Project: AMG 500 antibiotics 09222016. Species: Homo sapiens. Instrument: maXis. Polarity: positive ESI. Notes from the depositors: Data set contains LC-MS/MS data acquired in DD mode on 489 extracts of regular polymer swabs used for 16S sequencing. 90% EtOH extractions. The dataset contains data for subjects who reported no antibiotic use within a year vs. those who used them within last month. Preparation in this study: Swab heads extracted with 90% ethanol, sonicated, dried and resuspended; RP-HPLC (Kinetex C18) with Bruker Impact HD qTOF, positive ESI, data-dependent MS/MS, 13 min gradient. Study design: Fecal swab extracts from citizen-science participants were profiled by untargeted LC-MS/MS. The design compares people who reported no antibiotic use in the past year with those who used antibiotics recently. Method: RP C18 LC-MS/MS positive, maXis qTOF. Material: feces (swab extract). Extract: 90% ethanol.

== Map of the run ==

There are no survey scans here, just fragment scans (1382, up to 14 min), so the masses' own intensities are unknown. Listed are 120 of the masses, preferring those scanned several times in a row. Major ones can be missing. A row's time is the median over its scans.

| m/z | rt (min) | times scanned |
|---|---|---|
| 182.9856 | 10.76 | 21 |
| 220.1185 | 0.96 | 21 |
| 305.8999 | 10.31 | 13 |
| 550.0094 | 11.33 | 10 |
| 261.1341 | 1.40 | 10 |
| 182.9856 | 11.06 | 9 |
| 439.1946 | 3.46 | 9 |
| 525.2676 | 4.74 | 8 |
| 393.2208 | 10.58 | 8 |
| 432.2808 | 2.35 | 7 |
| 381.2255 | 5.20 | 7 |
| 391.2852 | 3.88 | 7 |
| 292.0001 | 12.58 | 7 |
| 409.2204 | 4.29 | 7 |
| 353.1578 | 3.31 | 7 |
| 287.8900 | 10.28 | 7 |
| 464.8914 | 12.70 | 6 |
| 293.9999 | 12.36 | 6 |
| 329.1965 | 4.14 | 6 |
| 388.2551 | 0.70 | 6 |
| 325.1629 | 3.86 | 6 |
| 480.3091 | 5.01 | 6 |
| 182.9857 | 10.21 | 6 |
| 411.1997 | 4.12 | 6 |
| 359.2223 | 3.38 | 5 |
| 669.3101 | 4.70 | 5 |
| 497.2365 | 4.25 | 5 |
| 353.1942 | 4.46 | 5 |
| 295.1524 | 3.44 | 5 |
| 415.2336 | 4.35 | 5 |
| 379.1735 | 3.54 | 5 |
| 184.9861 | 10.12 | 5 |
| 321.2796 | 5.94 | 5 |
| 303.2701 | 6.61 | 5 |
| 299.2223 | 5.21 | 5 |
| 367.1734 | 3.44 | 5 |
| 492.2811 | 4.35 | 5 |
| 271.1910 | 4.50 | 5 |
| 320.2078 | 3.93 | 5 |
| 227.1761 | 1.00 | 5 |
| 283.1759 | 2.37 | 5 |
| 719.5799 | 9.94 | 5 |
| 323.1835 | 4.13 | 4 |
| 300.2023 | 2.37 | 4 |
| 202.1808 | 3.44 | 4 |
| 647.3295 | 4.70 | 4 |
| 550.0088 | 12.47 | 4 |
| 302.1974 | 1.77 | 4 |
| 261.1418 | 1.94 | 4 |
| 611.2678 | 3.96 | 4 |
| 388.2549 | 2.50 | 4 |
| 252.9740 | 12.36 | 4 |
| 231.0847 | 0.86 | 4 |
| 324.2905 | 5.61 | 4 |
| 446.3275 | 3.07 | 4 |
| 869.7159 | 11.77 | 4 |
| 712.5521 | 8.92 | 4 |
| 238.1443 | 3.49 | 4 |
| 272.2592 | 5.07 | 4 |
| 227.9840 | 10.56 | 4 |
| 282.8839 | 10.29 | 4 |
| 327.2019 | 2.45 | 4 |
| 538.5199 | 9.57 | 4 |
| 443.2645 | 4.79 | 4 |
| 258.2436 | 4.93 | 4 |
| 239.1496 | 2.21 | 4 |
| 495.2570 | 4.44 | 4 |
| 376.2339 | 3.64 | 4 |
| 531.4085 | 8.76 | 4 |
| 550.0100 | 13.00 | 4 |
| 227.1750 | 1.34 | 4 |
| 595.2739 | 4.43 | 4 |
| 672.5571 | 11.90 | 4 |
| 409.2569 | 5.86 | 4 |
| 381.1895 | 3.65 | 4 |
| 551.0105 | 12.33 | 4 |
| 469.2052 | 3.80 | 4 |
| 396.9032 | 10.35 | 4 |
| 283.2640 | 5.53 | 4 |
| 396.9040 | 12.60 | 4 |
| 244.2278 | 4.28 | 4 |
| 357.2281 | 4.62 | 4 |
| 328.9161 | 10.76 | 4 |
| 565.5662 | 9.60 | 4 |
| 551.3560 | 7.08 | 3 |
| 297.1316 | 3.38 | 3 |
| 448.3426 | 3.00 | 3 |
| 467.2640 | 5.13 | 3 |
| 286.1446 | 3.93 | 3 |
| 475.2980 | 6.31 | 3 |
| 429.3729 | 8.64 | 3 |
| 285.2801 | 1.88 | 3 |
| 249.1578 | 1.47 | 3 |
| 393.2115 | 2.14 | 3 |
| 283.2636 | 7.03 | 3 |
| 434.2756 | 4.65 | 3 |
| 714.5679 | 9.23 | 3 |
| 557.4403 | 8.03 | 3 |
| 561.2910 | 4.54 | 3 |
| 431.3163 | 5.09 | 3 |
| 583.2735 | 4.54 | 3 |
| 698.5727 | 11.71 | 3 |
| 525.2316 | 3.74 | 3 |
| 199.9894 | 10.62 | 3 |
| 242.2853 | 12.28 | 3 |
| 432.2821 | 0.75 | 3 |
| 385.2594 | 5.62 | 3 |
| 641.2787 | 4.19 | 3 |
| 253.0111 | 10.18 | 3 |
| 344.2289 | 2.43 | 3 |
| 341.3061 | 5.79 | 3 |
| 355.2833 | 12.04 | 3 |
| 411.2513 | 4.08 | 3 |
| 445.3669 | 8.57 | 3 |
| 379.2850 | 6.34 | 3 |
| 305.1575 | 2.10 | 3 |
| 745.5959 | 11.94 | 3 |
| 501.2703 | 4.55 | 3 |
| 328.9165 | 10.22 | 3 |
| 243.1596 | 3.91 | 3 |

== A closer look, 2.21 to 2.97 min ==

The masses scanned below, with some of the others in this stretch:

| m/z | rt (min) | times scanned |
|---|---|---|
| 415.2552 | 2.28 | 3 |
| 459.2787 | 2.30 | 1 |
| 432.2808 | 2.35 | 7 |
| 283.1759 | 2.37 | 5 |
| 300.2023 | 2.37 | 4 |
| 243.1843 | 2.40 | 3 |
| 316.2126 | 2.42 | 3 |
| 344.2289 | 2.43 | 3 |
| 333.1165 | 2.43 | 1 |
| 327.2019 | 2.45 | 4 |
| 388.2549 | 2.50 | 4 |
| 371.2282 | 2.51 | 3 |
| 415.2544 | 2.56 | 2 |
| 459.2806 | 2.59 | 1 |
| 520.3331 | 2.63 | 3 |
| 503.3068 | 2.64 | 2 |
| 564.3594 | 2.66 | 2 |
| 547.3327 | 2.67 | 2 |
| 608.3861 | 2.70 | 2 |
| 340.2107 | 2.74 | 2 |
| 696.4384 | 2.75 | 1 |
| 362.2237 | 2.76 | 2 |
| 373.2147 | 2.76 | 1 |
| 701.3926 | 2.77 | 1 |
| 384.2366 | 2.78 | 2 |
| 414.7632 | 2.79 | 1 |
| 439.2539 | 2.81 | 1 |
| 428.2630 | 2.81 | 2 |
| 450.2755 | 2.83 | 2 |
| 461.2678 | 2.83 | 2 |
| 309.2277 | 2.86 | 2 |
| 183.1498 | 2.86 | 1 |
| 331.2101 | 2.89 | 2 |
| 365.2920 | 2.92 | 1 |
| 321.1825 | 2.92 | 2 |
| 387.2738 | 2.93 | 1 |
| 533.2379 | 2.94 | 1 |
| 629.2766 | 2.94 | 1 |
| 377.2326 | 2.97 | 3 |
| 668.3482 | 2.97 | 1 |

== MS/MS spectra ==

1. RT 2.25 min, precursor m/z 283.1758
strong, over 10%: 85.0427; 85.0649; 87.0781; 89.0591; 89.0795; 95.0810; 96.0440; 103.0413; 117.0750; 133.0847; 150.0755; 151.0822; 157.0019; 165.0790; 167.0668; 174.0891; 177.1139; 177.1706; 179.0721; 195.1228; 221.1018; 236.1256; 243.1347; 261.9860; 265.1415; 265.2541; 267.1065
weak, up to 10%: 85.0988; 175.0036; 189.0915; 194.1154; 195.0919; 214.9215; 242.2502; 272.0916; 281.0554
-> [M+H]+ of C12H26O7; best candidate, uncertain: Hexaethylene glycol, OCCOCCOCCOCCOCCOCCO.

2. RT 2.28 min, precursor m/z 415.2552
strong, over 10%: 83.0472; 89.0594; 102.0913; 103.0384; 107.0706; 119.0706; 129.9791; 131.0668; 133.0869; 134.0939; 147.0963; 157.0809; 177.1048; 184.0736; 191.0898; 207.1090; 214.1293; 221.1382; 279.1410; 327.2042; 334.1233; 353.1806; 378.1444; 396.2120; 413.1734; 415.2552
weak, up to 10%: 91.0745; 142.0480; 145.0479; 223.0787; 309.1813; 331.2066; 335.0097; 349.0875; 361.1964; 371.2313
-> [M+H]+ of C18H38O10, probably Nonaethylene glycol, OCCOCCOCCOCCOCCOCCOCCOCCOCCO. Estimated probability 0.87. Class: Organooxygen compounds. A better scan would help confirm this.
Structure candidates for C18H38O10 [M+H]+, most likely first: Nonaethylene glycol, OCCOCCOCCOCCOCCOCCOCCOCCOCCO: 0.87; not listed: 0.13
Annotated peaks: 89.0594 C4H9O2+; 91.0745 C4H11O2+; 103.0384 C4H7O3+; 107.0706 C4H11O3+; 119.0706 C5H11O3+; 133.0869 C6H13O3+; 221.1382 C10H21O5+; 353.1806 C15H29O9+; 415.2552 C18H39O10+ (precursor)

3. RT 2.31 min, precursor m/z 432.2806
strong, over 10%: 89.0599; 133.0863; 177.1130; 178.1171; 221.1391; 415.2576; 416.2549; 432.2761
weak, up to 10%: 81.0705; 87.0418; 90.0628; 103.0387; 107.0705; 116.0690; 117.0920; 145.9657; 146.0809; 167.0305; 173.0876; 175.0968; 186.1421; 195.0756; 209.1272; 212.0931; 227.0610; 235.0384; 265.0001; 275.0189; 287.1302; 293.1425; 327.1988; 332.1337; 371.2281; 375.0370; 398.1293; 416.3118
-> Comes out with scan 2, and together they fit one molecule, C18H38O10, as [M+H]+ there and [M+NH4]+ here. [M+NH4]+ of C18H38O10; best candidate, uncertain: Nonaethylene glycol, OCCOCCOCCOCCOCCOCCOCCOCCOCCO. Another ion of the same compound would help confirm this. Estimated probability 0.56.
Annotated peaks: 81.0705 C6H9+; 89.0599 C4H9O2+; 103.0387 C4H7O3+; 107.0705 C4H11O3+; 117.0920 C6H13O2+; 133.0863 C6H13O3+; 175.0968 C8H15O4+; 177.1130 C8H17O4+; 221.1391 C10H21O5+; 371.2281 C16H35O9+; 432.2761 C18H42NO10+ (precursor)

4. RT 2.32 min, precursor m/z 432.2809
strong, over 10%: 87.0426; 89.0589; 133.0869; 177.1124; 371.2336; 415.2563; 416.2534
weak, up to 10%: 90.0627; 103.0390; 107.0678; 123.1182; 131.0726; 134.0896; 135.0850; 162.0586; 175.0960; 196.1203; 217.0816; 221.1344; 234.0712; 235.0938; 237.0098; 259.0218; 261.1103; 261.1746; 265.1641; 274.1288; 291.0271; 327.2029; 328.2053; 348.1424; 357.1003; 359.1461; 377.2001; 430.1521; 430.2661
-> Appears at about the same time as scan 2, and the two masses fit one molecule, C18H38O10, as [M+H]+ there and [M+NH4]+ here. The ion is then C18H42NO10+.

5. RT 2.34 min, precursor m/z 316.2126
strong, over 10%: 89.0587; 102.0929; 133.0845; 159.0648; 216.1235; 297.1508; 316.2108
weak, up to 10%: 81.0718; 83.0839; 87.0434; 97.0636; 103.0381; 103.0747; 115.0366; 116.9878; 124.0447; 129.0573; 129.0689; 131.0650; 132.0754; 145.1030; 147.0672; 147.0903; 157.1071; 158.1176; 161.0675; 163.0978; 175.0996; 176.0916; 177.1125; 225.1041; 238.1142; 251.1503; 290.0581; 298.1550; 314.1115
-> Likely formula C16H29NO5 ([M+H]+, ion C16H30NO5+). A better scan would help confirm this. Estimated probability 0.70.
Structure candidates for C16H29NO5 [M+H]+, most likely first: COC(=O)CCC(=O)OCCN1C(C)(C)CC(O)CC1(C)C: 0.24; C=C(CC(=O)OC)OOCCN1C(C)(C)CC(O)CC1(C)C: 0.14; not listed: 0.62
Annotated peaks: 87.0434 C4H7O2+; 89.0587 C4H9O2+; 103.0381 C4H7O3+; 103.0747 C5H11O2+; 129.0689 C10H9+; 147.0672 C9H9NO+•; 158.1176 C8H16NO2+; 159.0648 C7H11O4+; 176.0916 C7H14NO4+; 177.1125 C8H17O4+; 216.1235 C10H18NO4+; 316.2108 C16H30NO5+ (precursor)

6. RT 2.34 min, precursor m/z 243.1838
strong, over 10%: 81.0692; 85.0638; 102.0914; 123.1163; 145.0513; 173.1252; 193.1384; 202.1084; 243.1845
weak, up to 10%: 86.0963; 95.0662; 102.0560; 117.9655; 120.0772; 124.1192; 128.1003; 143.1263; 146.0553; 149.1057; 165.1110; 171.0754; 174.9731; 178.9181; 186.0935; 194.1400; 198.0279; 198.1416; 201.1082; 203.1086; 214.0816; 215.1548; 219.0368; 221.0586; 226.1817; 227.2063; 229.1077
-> Fragments with one fitting formula: 123.1163 C9H15+.

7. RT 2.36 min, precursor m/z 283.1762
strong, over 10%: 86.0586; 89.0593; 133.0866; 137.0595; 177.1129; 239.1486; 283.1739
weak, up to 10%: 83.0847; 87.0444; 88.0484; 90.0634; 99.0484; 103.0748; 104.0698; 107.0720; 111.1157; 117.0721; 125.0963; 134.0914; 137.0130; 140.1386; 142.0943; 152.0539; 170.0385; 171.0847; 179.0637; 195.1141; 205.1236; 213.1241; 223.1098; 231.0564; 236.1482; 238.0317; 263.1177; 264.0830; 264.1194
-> [M+H]+ of C12H26O7; best candidate, uncertain: Hexaethylene glycol, OCCOCCOCCOCCOCCOCCO. A better scan would help confirm this. Estimated probability 0.52.
Structure candidates for C12H26O7 [M+H]+, most likely first: Hexaethylene glycol, OCCOCCOCCOCCOCCOCCO: 0.52; not listed: 0.48
Annotated peaks: 89.0593 C4H9O2+; 133.0866 C6H13O3+; 137.0595 C8H9O2+; 177.1129 C8H17O4+; 239.1486 C10H23O6+; 283.1739 C12H27O7+ (precursor)

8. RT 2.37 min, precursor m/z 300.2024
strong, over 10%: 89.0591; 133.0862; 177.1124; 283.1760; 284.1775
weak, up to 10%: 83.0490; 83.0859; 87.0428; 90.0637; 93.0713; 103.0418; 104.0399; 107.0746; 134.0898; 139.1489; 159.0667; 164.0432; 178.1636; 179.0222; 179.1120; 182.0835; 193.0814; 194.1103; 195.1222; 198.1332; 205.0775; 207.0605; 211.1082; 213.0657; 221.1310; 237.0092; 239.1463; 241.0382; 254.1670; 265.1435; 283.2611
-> Comes out with scan 1, and together they fit one molecule, C12H26O7, as [M+H]+ there and [M+NH4]+ here. [M+NH4]+ of C12H26O7, probably Hexaethylene glycol, OCCOCCOCCOCCOCCOCCO. Estimated probability 0.80.
Structure candidates for C12H26O7 [M+NH4]+, most likely first: Hexaethylene glycol, OCCOCCOCCOCCOCCOCCO: 0.80; not listed: 0.20
Annotated peaks: 89.0591 C4H9O2+; 133.0862 C6H13O3+; 195.1222 C8H19O5+; 283.1760 C12H27O7+

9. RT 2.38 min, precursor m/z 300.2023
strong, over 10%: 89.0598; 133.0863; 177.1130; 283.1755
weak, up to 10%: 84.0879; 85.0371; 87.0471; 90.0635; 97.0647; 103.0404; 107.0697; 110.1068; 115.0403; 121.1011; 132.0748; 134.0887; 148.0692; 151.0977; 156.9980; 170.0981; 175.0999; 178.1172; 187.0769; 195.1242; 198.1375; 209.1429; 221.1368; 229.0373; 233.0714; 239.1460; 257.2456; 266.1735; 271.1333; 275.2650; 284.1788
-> Appears at about the same time as scan 1, and together they fit one molecule, C12H26O7, as [M+H]+ there and [M+NH4]+ here. [M+NH4]+ of C12H26O7; best candidate, uncertain: Hexaethylene glycol, OCCOCCOCCOCCOCCOCCO. A better scan would help confirm this. Estimated probability 0.54.
Structure candidates for C12H26O7 [M+NH4]+, most likely first: Hexaethylene glycol, OCCOCCOCCOCCOCCOCCO: 0.54; not listed: 0.46
Annotated peaks: 89.0598 C4H9O2+; 133.0863 C6H13O3+; 283.1755 C12H27O7+

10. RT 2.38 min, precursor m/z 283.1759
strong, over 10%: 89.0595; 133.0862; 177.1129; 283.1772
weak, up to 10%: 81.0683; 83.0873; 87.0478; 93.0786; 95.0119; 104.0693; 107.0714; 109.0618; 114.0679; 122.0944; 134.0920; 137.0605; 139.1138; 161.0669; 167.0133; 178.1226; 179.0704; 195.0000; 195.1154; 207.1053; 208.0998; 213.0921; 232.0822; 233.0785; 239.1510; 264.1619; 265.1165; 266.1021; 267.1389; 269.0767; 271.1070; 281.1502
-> Comes out with scan 8, and the two masses fit one molecule, C12H26O7, as [M+NH4]+ there and [M+H]+ here. [M+H]+ of C12H26O7, probably Hexaethylene glycol, OCCOCCOCCOCCOCCOCCO. Estimated probability 0.81. Class: Organooxygen compounds.
Structure candidates for C12H26O7 [M+H]+, most likely first: Hexaethylene glycol, OCCOCCOCCOCCOCCOCCO: 0.81; not listed: 0.19
Annotated peaks: 89.0595 C4H9O2+; 133.0862 C6H13O3+; 177.1129 C8H17O4+; 283.1772 C12H27O7+ (precursor)

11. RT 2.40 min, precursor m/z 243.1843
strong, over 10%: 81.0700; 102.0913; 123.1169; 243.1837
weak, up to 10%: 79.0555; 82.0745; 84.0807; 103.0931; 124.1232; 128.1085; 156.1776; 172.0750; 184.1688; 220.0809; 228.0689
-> Fragments with one fitting formula: 123.1169 C9H15+, 81.0700 C6H9+.

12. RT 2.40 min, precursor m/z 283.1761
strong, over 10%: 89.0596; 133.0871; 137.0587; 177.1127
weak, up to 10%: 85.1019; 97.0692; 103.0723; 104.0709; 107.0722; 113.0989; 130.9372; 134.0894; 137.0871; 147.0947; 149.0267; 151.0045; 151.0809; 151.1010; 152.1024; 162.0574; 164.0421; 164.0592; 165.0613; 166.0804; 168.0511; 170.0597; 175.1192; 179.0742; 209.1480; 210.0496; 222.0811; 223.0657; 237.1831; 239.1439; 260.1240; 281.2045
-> Appears at about the same time as scan 8, and the two masses fit one molecule, C12H26O7, as [M+NH4]+ there and [M+H]+ here. [M+H]+ of C12H26O7; best candidate, uncertain: Hexaethylene glycol, OCCOCCOCCOCCOCCOCCO. A better scan would help confirm this. Estimated probability 0.52.
Structure candidates for C12H26O7 [M+H]+, most likely first: Hexaethylene glycol, OCCOCCOCCOCCOCCOCCO: 0.52; not listed: 0.48
Annotated peaks: 89.0596 C4H9O2+; 177.1127 C8H17O4+

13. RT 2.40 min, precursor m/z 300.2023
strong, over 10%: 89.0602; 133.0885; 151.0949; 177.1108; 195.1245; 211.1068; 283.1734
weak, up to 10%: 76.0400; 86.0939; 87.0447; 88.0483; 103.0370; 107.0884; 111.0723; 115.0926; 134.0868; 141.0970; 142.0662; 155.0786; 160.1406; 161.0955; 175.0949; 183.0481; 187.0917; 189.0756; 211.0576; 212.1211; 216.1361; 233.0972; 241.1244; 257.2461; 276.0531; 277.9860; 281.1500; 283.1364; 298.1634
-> Appears at about the same time as scan 1, and together they fit one molecule, C12H26O7, as [M+H]+ there and [M+NH4]+ here. That would make the ion C12H30NO7+.

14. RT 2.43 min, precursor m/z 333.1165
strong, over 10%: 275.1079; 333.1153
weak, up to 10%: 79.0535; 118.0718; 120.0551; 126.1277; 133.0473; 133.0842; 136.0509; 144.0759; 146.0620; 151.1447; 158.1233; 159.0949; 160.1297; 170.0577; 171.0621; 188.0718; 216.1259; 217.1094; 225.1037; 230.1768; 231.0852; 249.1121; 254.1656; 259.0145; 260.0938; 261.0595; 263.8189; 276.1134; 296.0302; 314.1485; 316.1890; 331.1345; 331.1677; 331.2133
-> Mass differences fit C6H10O5 to 171.0621. Fragments with one fitting formula: 126.1277 C8H16N+, 120.0551 C6H6N3+.

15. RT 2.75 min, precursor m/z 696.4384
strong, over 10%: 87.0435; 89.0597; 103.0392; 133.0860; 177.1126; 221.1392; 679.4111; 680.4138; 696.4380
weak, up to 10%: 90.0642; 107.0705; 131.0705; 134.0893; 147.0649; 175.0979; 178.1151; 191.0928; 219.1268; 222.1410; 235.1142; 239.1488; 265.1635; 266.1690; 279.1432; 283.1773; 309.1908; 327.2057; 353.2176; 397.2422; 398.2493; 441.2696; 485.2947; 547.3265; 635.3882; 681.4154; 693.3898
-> [M+NH4]+ of C30H62O16, probably HO-PEG15-OH, OCCOCCOCCOCCOCCOCCOCCOCCOCCOCCOCCOCCOCCOCCOCCO. Estimated probability 0.74. Class: Organooxygen compounds.
Structure candidates for C30H62O16 [M+NH4]+, most likely first: HO-PEG15-OH, OCCOCCOCCOCCOCCOCCOCCOCCOCCOCCOCCOCCOCCOCCOCCO: 0.74; not listed: 0.26
Annotated peaks: 87.0435 C4H7O2+; 89.0597 C4H9O2+; 103.0392 C4H7O3+; 107.0705 C4H11O3+; 131.0705 C6H11O3+; 133.0860 C6H13O3+; 147.0649 C6H11O4+; 177.1126 C8H17O4+; 221.1392 C10H21O5+; 265.1635 C12H25O6+; 309.1908 C14H29O7+; 353.2176 C16H33O8+; 679.4111 C30H63O16+; 696.4380 C30H66NO16+ (precursor)

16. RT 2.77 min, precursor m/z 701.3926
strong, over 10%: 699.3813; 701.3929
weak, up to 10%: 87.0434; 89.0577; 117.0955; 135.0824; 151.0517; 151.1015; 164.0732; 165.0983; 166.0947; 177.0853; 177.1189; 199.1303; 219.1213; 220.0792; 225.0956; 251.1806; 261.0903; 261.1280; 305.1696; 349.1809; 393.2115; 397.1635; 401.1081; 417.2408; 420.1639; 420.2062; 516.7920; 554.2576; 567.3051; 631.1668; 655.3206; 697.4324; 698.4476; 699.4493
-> Appears at about the same time as scan 15, and together they fit one molecule, C30H62O16, as [M+NH4]+ there and [M+Na]+ here. That would make the ion C30H62NaO16+.

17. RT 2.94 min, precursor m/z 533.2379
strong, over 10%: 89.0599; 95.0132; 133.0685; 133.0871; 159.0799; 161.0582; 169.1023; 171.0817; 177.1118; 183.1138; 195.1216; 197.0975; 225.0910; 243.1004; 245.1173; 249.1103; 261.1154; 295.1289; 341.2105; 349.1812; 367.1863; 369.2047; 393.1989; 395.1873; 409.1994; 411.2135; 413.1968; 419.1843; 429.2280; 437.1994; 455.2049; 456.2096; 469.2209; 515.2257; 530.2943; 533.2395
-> Best ion formula, uncertain: C28H37O10+.

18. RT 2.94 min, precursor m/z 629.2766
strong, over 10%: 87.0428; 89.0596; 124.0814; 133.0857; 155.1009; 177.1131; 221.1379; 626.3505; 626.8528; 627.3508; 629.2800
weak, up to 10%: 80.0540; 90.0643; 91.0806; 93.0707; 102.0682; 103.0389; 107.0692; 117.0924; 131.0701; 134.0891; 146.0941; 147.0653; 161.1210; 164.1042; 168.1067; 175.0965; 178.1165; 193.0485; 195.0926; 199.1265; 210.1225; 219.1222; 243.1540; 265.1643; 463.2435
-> Fragments with one fitting formula: 133.0857 C6H13O3+, 131.0701 C6H11O3+, 103.0389 C4H7O3+, 89.0596 C4H9O2+. Commonly read as 133.0857 (polyethylene glycol unit), 89.0596 (polyethylene glycol unit), though other structures fit.

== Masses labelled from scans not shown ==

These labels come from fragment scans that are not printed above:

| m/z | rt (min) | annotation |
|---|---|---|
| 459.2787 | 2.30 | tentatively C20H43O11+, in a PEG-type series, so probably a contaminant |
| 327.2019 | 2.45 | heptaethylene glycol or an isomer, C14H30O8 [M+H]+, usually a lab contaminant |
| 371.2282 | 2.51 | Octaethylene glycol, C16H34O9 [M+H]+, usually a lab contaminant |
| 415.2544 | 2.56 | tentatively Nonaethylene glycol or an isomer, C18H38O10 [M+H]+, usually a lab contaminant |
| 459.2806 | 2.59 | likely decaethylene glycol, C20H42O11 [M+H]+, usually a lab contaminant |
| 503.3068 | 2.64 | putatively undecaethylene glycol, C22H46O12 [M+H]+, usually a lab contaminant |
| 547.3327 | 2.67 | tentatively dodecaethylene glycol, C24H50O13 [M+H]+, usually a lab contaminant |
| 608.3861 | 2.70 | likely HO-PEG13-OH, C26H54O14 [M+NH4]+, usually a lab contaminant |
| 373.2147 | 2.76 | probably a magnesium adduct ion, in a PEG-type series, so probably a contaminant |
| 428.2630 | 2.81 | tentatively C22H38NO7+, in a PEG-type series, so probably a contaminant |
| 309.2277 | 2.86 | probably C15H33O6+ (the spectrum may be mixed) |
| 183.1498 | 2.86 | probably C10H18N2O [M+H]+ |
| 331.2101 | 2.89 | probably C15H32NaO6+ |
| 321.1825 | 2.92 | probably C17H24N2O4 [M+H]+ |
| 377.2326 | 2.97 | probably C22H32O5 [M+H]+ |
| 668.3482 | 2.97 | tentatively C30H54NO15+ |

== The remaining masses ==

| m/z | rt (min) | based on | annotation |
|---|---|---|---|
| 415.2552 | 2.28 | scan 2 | likely Nonaethylene glycol, C18H38O10 [M+H]+, usually a lab contaminant |
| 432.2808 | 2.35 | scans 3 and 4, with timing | probably [M+NH4]+ of the molecule that gives 415.2552 (likely Nonaethylene glycol), usually a lab contaminant |
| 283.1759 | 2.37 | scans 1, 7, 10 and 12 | likely Hexaethylene glycol, C12H26O7 [M+H]+, usually a lab contaminant |
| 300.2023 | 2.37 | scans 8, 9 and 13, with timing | probably [M+NH4]+ of the molecule that gives 283.1759 (likely Hexaethylene glycol), usually a lab contaminant |
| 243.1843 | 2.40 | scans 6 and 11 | unknown |
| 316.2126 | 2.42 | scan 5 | probably C16H29NO5 [M+H]+ |
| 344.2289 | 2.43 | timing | probably [M+NH4]+ of the molecule that gives 327.2019 (heptaethylene glycol or an isomer), usually a lab contaminant |
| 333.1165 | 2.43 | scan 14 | unknown |
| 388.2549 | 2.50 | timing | probably [M+NH4]+ of the molecule that gives 371.2282 (Octaethylene glycol), usually a lab contaminant |
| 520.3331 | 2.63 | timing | probably [M+NH4]+ of the molecule that gives 503.3068 (putatively undecaethylene glycol), usually a lab contaminant |
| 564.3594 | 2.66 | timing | probably [M+NH4]+ of the molecule that gives 547.3327 (tentatively dodecaethylene glycol), usually a lab contaminant |
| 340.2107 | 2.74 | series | probably a PEG-type polymer or detergent, one of a series with steps of C2H4O |
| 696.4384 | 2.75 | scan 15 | likely HO-PEG15-OH, C30H62O16 [M+NH4]+, usually a lab contaminant |
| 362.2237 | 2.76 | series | probably a PEG-type polymer or detergent, one of a series with steps of C2H4O |
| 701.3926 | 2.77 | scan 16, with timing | probably [M+Na]+ of the molecule that gives 696.4384 (likely HO-PEG15-OH), usually a lab contaminant |
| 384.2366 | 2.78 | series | probably a PEG-type polymer or detergent, one of a series with steps of C2H4O |
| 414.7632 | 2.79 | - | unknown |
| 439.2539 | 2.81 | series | probably a PEG-type polymer or detergent, one of a series with steps of C2H4O |
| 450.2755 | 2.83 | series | probably a PEG-type polymer or detergent, one of a series with steps of C2H4O |
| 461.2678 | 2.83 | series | probably a PEG-type polymer or detergent, one of a series with steps of C2H4O |
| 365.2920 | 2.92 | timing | probably [2M+H]+ of the molecule that gives 183.1498 (C10H18N2O) |
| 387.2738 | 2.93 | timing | probably [2M+Na]+ of the molecule that gives 183.1498 (C10H18N2O) |
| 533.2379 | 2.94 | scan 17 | tentatively C28H37O10+ |
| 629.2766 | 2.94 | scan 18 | unknown |

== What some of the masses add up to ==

- At 2.28 min, 2 masses probably come from one molecule, likely Nonaethylene glycol (C18H38O10), usually a lab contaminant: 415.2552 [M+H]+ and 432.2808 [M+NH4]+.
- At 2.37 min, 2 masses probably come from one molecule, likely Hexaethylene glycol (C12H26O7), usually a lab contaminant: 283.1759 [M+H]+ and 300.2023 [M+NH4]+.
- At 2.45 min, 2 masses probably come from one molecule, heptaethylene glycol or an isomer (C14H30O8), usually a lab contaminant: 327.2019 [M+H]+ and 344.2289 [M+NH4]+.
- At 2.51 min, 2 masses probably come from one molecule, Octaethylene glycol (C16H34O9), usually a lab contaminant: 371.2282 [M+H]+ and 388.2549 [M+NH4]+.
- At 2.64 min, 2 masses probably come from one molecule, putatively undecaethylene glycol (C22H46O12), usually a lab contaminant: 503.3068 [M+H]+ and 520.3331 [M+NH4]+.
- At 2.67 min, 2 masses probably come from one molecule, tentatively dodecaethylene glycol (C24H50O13), usually a lab contaminant: 547.3327 [M+H]+ and 564.3594 [M+NH4]+.
- At 2.75 min, 2 masses probably come from one molecule, likely HO-PEG15-OH (C30H62O16), usually a lab contaminant: 696.4384 [M+NH4]+ and 701.3926 [M+Na]+.
- At 2.86 min, 3 masses probably come from one molecule, C10H18N2O: 183.1498 [M+H]+, 365.2920 [2M+H]+ and 387.2738 [2M+Na]+.